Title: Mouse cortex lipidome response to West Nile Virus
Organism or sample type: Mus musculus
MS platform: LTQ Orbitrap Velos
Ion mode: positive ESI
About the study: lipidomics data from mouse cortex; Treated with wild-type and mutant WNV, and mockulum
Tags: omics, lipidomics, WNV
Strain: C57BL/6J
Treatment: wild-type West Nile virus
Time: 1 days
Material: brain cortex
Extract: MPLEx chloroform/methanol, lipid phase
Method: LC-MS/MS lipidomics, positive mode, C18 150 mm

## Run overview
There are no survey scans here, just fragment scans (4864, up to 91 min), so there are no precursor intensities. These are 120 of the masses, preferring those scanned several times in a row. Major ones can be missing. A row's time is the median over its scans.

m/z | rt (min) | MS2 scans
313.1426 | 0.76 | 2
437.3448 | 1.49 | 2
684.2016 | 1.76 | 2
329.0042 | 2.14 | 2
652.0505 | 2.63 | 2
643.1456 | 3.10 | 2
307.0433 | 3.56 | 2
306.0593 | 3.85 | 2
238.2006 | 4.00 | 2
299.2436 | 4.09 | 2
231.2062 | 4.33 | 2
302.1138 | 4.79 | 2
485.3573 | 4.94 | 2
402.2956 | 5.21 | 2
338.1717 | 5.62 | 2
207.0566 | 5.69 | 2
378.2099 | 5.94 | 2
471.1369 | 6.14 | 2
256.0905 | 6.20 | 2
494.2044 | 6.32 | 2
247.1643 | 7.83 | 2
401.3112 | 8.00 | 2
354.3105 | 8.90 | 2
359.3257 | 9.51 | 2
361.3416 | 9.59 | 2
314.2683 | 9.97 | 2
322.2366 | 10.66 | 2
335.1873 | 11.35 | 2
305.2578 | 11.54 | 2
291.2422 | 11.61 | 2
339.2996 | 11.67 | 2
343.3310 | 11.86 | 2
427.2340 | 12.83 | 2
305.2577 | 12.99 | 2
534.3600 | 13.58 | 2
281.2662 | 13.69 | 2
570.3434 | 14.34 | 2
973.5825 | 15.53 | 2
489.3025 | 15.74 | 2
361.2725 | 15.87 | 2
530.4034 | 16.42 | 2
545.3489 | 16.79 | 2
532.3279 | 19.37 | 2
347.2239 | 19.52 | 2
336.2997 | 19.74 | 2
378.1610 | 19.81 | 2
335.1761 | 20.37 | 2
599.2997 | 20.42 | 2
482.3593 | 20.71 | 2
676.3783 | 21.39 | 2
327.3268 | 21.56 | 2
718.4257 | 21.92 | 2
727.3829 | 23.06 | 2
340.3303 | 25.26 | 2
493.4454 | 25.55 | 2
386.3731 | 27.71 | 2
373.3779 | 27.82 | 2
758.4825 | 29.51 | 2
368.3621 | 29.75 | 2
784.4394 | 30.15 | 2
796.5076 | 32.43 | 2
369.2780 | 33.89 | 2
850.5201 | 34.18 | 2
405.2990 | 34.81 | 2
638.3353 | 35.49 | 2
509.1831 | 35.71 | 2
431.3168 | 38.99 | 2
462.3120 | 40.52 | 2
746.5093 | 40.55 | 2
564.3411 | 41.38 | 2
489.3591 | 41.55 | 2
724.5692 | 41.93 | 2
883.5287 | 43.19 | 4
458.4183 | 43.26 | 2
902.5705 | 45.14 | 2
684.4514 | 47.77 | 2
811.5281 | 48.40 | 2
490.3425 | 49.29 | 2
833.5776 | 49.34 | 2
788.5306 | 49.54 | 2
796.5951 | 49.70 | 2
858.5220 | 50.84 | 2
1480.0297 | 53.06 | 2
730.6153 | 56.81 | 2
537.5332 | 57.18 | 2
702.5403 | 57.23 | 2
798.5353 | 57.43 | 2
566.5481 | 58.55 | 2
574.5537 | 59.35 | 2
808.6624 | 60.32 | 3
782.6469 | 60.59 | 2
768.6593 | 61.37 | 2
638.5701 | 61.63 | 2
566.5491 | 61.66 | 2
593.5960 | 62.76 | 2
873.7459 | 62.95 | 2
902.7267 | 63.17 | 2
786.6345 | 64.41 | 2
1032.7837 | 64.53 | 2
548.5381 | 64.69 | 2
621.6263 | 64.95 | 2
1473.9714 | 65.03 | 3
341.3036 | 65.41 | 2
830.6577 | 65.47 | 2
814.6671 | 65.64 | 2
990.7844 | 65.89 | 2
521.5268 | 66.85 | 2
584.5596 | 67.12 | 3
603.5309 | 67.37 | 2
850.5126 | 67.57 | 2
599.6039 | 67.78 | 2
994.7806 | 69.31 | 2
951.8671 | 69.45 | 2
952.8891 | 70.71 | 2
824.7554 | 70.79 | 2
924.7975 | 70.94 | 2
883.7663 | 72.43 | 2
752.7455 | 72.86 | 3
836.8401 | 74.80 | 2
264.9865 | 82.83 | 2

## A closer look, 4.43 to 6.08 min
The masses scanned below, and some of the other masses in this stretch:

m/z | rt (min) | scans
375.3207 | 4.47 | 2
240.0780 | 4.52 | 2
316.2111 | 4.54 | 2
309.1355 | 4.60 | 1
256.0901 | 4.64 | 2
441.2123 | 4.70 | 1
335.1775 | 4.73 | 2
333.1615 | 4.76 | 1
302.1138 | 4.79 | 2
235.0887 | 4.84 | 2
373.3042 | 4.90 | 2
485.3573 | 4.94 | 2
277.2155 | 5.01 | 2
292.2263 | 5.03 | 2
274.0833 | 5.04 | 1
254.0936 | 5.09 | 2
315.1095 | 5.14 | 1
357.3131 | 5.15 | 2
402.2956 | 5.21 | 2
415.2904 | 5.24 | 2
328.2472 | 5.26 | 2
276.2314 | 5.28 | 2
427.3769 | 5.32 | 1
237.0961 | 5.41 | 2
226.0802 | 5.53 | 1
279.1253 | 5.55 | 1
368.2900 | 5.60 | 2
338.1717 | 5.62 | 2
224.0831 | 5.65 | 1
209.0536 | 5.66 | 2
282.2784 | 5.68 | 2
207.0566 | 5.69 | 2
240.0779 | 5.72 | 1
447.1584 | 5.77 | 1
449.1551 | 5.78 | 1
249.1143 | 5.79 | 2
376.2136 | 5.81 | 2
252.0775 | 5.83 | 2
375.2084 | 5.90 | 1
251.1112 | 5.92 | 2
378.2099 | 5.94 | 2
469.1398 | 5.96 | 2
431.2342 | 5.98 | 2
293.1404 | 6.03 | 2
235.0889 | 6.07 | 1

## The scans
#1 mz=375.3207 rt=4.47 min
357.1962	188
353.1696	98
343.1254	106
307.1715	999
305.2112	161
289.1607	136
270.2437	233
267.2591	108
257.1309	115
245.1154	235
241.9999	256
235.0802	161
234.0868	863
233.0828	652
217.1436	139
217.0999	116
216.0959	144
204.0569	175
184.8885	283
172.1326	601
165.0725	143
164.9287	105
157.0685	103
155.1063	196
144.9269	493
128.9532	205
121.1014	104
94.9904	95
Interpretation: Low-mass fragments fit 155.1063 C9H15O2+, 121.1014 C9H13+. Formula: undetermined. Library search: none.

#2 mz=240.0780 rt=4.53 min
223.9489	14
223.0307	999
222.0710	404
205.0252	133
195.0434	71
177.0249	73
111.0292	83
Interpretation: Ion formula C12H15ClNO2+; adduct and structure open. This scan alone may not settle the call. Some main peaks are unassigned, so the spectrum may be mixed.

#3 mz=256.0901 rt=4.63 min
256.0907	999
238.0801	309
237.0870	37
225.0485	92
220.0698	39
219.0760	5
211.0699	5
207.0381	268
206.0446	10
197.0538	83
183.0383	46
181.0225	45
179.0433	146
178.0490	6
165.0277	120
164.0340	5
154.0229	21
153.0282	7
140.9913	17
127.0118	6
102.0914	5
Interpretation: Neutral losses: H2O to 238.0801, CH5N to 225.0485, 2 H2O to 220.0698, C3H9NO2 to 165.0277. Formula: undetermined. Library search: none.

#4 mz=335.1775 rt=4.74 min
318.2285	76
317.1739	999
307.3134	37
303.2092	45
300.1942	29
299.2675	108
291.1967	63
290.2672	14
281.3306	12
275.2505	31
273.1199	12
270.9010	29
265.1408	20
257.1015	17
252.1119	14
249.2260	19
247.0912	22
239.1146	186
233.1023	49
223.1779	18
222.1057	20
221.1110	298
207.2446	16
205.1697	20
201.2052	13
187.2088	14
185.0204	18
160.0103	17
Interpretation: Ion formula C18H27N2O2S+; adduct and structure open. This scan alone may not settle the call.

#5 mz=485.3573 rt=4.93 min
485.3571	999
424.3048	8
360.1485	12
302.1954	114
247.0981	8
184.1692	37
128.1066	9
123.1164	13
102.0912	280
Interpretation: [M+H]+ of C26H48N2O6, probably CC1(C)CC(OC(=O)CCC(=O)OC2CC(C)(C)N(CCO)C(C)(C)C2)CC(C)(C)N1CCO. Confidence 0.71.
Peak formulas, by exact mass: 102.0912 = C5H12NO+; 123.1164 = C9H15+; 184.1692 = C11H22NO+ from *C1CC(C)(C)N(CCO)C(C)(C)C1; 302.1954 = C15H28NO5+ from *OC(=O)CCC(=O)OC1CC(C)(C)N(CCO)C(C)(C)C1; 485.3571 = C26H49N2O6+ (precursor)
Structure candidates for C26H48N2O6 [M+H]+, most likely first: CC1(C)CC(OC(=O)CCC(=O)OC2CC(C)(C)N(CCO)C(C)(C)C2)CC(C)(C)N1CCO 0.71; CCON1C(C)(C)CC(OC(=O)CCC(=O)OC2CC(C)(C)N(OCC)C(C)(C)C2)CC1(C)C 0.04; something else 0.25

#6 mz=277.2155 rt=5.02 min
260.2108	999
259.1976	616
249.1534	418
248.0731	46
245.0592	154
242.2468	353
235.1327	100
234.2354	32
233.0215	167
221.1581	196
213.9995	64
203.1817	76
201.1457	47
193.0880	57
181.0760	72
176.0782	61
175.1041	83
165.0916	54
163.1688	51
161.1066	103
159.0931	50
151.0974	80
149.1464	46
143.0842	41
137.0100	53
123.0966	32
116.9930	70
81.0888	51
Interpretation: Ion formula C18H29O2+; adduct and structure open. This scan alone may not settle the call. Some main peaks are unassigned, so the spectrum may be mixed.

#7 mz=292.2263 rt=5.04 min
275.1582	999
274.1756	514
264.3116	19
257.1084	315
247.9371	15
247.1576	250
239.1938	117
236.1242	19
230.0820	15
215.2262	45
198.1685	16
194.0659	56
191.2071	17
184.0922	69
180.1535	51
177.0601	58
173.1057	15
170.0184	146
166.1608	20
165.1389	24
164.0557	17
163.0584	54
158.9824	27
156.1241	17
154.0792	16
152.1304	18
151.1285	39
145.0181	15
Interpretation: Tentative composition C18H30NO2+. Some main peaks are unassigned, so the spectrum may be mixed.

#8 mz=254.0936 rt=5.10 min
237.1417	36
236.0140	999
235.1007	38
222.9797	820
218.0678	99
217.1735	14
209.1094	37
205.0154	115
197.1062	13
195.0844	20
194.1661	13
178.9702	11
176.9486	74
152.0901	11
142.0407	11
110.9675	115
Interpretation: Ion formula C13H17ClNO2+; adduct and structure open. This scan alone may not settle the call. Some main peaks are unassigned, so the spectrum may be mixed.

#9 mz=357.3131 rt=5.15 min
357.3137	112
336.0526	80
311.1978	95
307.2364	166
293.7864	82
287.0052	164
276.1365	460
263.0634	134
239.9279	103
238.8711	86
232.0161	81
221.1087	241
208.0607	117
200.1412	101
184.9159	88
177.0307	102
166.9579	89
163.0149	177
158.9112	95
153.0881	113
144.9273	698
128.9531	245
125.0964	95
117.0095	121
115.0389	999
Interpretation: Low-mass fragments fit 125.0964 C8H13O+, 115.0389 C5H7O3+. Formula: undetermined. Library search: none.

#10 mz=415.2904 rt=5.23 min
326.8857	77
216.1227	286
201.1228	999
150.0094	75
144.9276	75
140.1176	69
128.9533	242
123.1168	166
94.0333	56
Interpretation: Low-mass fragments fit 140.1176 C7H14N3+, 123.1168 C9H15+. Ranked ion formulas (unconfirmed): C20H39N4O5+ 0.13. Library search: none.

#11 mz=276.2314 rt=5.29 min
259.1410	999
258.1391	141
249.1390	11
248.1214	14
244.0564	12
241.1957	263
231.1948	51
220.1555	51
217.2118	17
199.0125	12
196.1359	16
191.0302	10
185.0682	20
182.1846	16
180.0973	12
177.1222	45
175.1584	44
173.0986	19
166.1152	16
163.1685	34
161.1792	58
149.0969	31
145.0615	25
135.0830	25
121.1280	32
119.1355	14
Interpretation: Ion formula C18H30NO+; adduct and structure open. This scan alone may not settle the call. Some main peaks are unassigned, so the spectrum may be mixed.

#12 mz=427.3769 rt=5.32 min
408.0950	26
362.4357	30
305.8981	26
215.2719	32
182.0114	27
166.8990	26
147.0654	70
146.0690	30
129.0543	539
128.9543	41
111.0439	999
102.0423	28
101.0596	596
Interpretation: Ion C26H51O4+, likely [M+H]+ of C26H50O4; structure open. Confidence 0.99.
Peak formulas, by exact mass: 101.0596 = C5H9O2+; 111.0439 = C6H7O2+; 129.0543 = C6H9O3+; 147.0654 = C6H11O4+
Structure candidates for C26H50O4 [M+H]+, most likely first: bis(8-methylnonyl) hexanedioate, CC(C)CCCCCCCOC(=O)CCCCC(=O)OCCCCCCCC(C)C 0.21; didecyl hexanedioate, CCCCCCCCCCOC(=O)CCCCC(=O)OCCCCCCCCCC 0.08; bis(5-methyl-2-propan-2-ylhexyl) hexanedioate, CC(C)CCC(COC(=O)CCCCC(=O)OCC(CCC(C)C)C(C)C)C(C)C 0.03; something else 0.68

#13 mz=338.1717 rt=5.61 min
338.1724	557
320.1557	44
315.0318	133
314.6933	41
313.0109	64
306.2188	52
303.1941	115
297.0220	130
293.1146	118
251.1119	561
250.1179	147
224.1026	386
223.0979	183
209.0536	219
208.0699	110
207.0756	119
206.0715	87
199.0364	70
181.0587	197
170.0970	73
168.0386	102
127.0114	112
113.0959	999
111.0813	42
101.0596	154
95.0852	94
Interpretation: Neutral losses: C2H7N to 293.1146. Low-mass fragments fit 113.0959 C7H13O+, 101.0596 C5H9O2+, 95.0852 C7H11+. Formula: undetermined. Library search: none.

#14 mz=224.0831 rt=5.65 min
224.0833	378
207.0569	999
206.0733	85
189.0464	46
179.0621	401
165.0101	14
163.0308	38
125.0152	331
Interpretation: Tentative: Norketamine (C12H14ClNO, [M+H]+), NC1(c2ccccc2Cl)CCCCC1=O, or a close isomer.
Peak formulas, by exact mass: 125.0152 = C7H6Cl+ (C5H9NO lost); 163.0308 = C10H8Cl+ (C2H7NO lost); 165.0101 = C9H6ClO+ (C3H9N lost); 179.0621 = C11H12Cl+ (CH3NO lost); 189.0464 = C12H10Cl+ (H2O + NH3 lost); 206.0733 = C12H13ClN+ (H2O lost); 207.0569 = C12H12ClO+ (NH3 lost); 224.0833 = C12H15ClNO+ (precursor)

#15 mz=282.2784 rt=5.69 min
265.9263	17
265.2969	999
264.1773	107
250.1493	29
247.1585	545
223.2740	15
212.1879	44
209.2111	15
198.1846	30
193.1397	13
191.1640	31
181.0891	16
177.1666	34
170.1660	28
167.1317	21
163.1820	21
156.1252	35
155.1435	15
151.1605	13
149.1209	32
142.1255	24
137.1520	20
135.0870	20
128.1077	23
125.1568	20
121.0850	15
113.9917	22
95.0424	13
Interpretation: Tentative composition C18H36NO+. Some main peaks are unassigned, so the spectrum may be mixed.

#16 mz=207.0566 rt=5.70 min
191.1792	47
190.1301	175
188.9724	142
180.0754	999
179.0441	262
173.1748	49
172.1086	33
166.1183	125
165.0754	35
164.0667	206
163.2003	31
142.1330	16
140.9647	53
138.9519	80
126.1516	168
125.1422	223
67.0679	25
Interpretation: Appears at about the same time as scan 14, and the two masses fit one molecule, C12H14ClNO, as [M+H]+ there and [M+H-NH3]+ here. So this ion is probably C12H12ClO+.

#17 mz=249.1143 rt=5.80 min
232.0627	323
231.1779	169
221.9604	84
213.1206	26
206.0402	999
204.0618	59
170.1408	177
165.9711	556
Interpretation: Ion formula C14H18ClN2+; adduct and structure open. This scan alone may not settle the call. Some main peaks are unassigned, so the spectrum may be mixed.

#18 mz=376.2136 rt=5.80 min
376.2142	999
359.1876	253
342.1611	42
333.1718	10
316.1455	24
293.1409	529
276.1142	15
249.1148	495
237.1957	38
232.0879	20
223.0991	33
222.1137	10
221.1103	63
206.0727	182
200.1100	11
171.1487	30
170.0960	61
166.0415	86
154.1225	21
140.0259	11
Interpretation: Ion C21H31ClN3O+, likely [M+H]+ of C21H30ClN3O; structure open. Confidence 0.77.
Peak formulas, by exact mass: 166.0415 = C9H9ClN+; 170.0960 = C12H12N+; 171.1487 = C9H19N2O+; 206.0727 = C12H13ClN+ (C9H18N2O lost); 223.0991 = C12H16ClN2+ (C9H15NO lost); 237.1957 = C14H25N2O+ (C7H6ClN lost); 249.1148 = C14H18ClN2+ (C7H13NO lost); 293.1409 = C16H22ClN2O+ (C5H9N lost); 316.1455 = C19H23ClNO+ (C2H8N2 lost); 359.1876 = C21H28ClN2O+ (NH3 lost); 376.2142 = C21H31ClN3O+ (precursor)

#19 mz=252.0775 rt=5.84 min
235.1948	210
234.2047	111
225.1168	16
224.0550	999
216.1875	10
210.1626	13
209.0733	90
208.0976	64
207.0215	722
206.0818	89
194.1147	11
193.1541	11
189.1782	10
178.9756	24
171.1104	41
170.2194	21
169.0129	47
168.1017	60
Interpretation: Ion formula C13H15ClNO2+; adduct and structure open. This scan alone may not settle the call. Some main peaks are unassigned, so the spectrum may be mixed.

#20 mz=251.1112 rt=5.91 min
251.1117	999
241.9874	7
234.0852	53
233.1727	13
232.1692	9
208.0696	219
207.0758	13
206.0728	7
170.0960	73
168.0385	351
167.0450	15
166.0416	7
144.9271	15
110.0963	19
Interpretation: Neutral losses: NH3 to 234.0852. Formula: undetermined. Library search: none.

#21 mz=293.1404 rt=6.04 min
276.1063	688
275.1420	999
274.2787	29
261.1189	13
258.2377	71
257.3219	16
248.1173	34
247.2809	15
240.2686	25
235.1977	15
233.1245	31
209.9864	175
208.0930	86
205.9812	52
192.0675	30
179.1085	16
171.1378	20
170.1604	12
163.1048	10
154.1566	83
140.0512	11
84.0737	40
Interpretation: Ion formula C16H22ClN2O+; adduct and structure open. This scan alone may not settle the call. Some main peaks are unassigned, so the spectrum may be mixed.

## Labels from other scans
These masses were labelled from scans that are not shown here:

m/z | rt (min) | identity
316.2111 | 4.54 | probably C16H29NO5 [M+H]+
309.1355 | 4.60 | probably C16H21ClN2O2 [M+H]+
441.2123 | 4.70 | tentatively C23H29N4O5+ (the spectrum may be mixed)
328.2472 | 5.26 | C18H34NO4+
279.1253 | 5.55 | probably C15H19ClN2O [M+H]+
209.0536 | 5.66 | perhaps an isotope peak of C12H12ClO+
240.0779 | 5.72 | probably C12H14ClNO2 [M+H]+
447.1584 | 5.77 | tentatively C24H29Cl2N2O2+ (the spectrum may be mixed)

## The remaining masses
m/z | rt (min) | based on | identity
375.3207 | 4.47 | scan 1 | unlabelled
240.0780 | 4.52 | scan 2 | probably C12H15ClNO2+ (the spectrum may be mixed)
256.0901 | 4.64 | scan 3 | unlabelled
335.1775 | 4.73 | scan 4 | probably C18H27N2O2S+
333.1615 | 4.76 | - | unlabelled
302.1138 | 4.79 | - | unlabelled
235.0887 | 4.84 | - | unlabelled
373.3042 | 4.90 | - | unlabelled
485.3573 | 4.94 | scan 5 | likely CC1(C)CC(OC(=O)CCC(=O)OC2CC(C)(C)N(CCO)C(C)(C)C2)CC(C)(C)N1CCO, C26H48N2O6 [M+H]+, usually a lab contaminant
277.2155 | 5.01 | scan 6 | probably C18H29O2+ (the spectrum may be mixed)
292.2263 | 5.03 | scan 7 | tentatively C18H30NO2+ (the spectrum may be mixed)
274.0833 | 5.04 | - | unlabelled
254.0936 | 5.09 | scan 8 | probably C13H17ClNO2+ (the spectrum may be mixed)
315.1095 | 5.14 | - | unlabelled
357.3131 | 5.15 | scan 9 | unlabelled
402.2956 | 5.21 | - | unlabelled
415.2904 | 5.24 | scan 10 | unlabelled
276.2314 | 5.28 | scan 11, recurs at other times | probably C18H30NO+ (the spectrum may be mixed) (perhaps background, or a peak's tail)
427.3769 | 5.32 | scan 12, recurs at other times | probably C26H50O4 [M+H]+ (perhaps background, or a peak's tail)
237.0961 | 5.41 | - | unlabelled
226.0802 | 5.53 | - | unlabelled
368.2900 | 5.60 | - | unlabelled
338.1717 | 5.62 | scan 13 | unlabelled
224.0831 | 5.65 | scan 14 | tentatively Norketamine or an isomer, C12H14ClNO [M+H]+
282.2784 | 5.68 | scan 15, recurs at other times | tentatively C18H36NO+ (the spectrum may be mixed) (perhaps background, or a peak's tail)
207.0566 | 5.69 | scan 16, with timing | probably [M+H-NH3]+ of the molecule that gives 224.0831 (tentatively Norketamine or an isomer)
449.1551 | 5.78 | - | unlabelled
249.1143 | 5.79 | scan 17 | probably C14H18ClN2+ (the spectrum may be mixed)
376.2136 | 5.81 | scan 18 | probably C21H30ClN3O [M+H]+
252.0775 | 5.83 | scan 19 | probably C13H15ClNO2+ (the spectrum may be mixed)
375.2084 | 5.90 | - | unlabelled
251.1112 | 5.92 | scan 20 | unlabelled
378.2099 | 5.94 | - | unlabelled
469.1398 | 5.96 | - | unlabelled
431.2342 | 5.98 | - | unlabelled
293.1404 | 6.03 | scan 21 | probably C16H22ClN2O+ (the spectrum may be mixed)
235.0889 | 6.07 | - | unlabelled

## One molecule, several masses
- At 5.65 min, 2 masses probably come from one molecule, tentatively Norketamine or an isomer (C12H14ClNO): 224.0831 [M+H]+ and 207.0566 [M+H-NH3]+.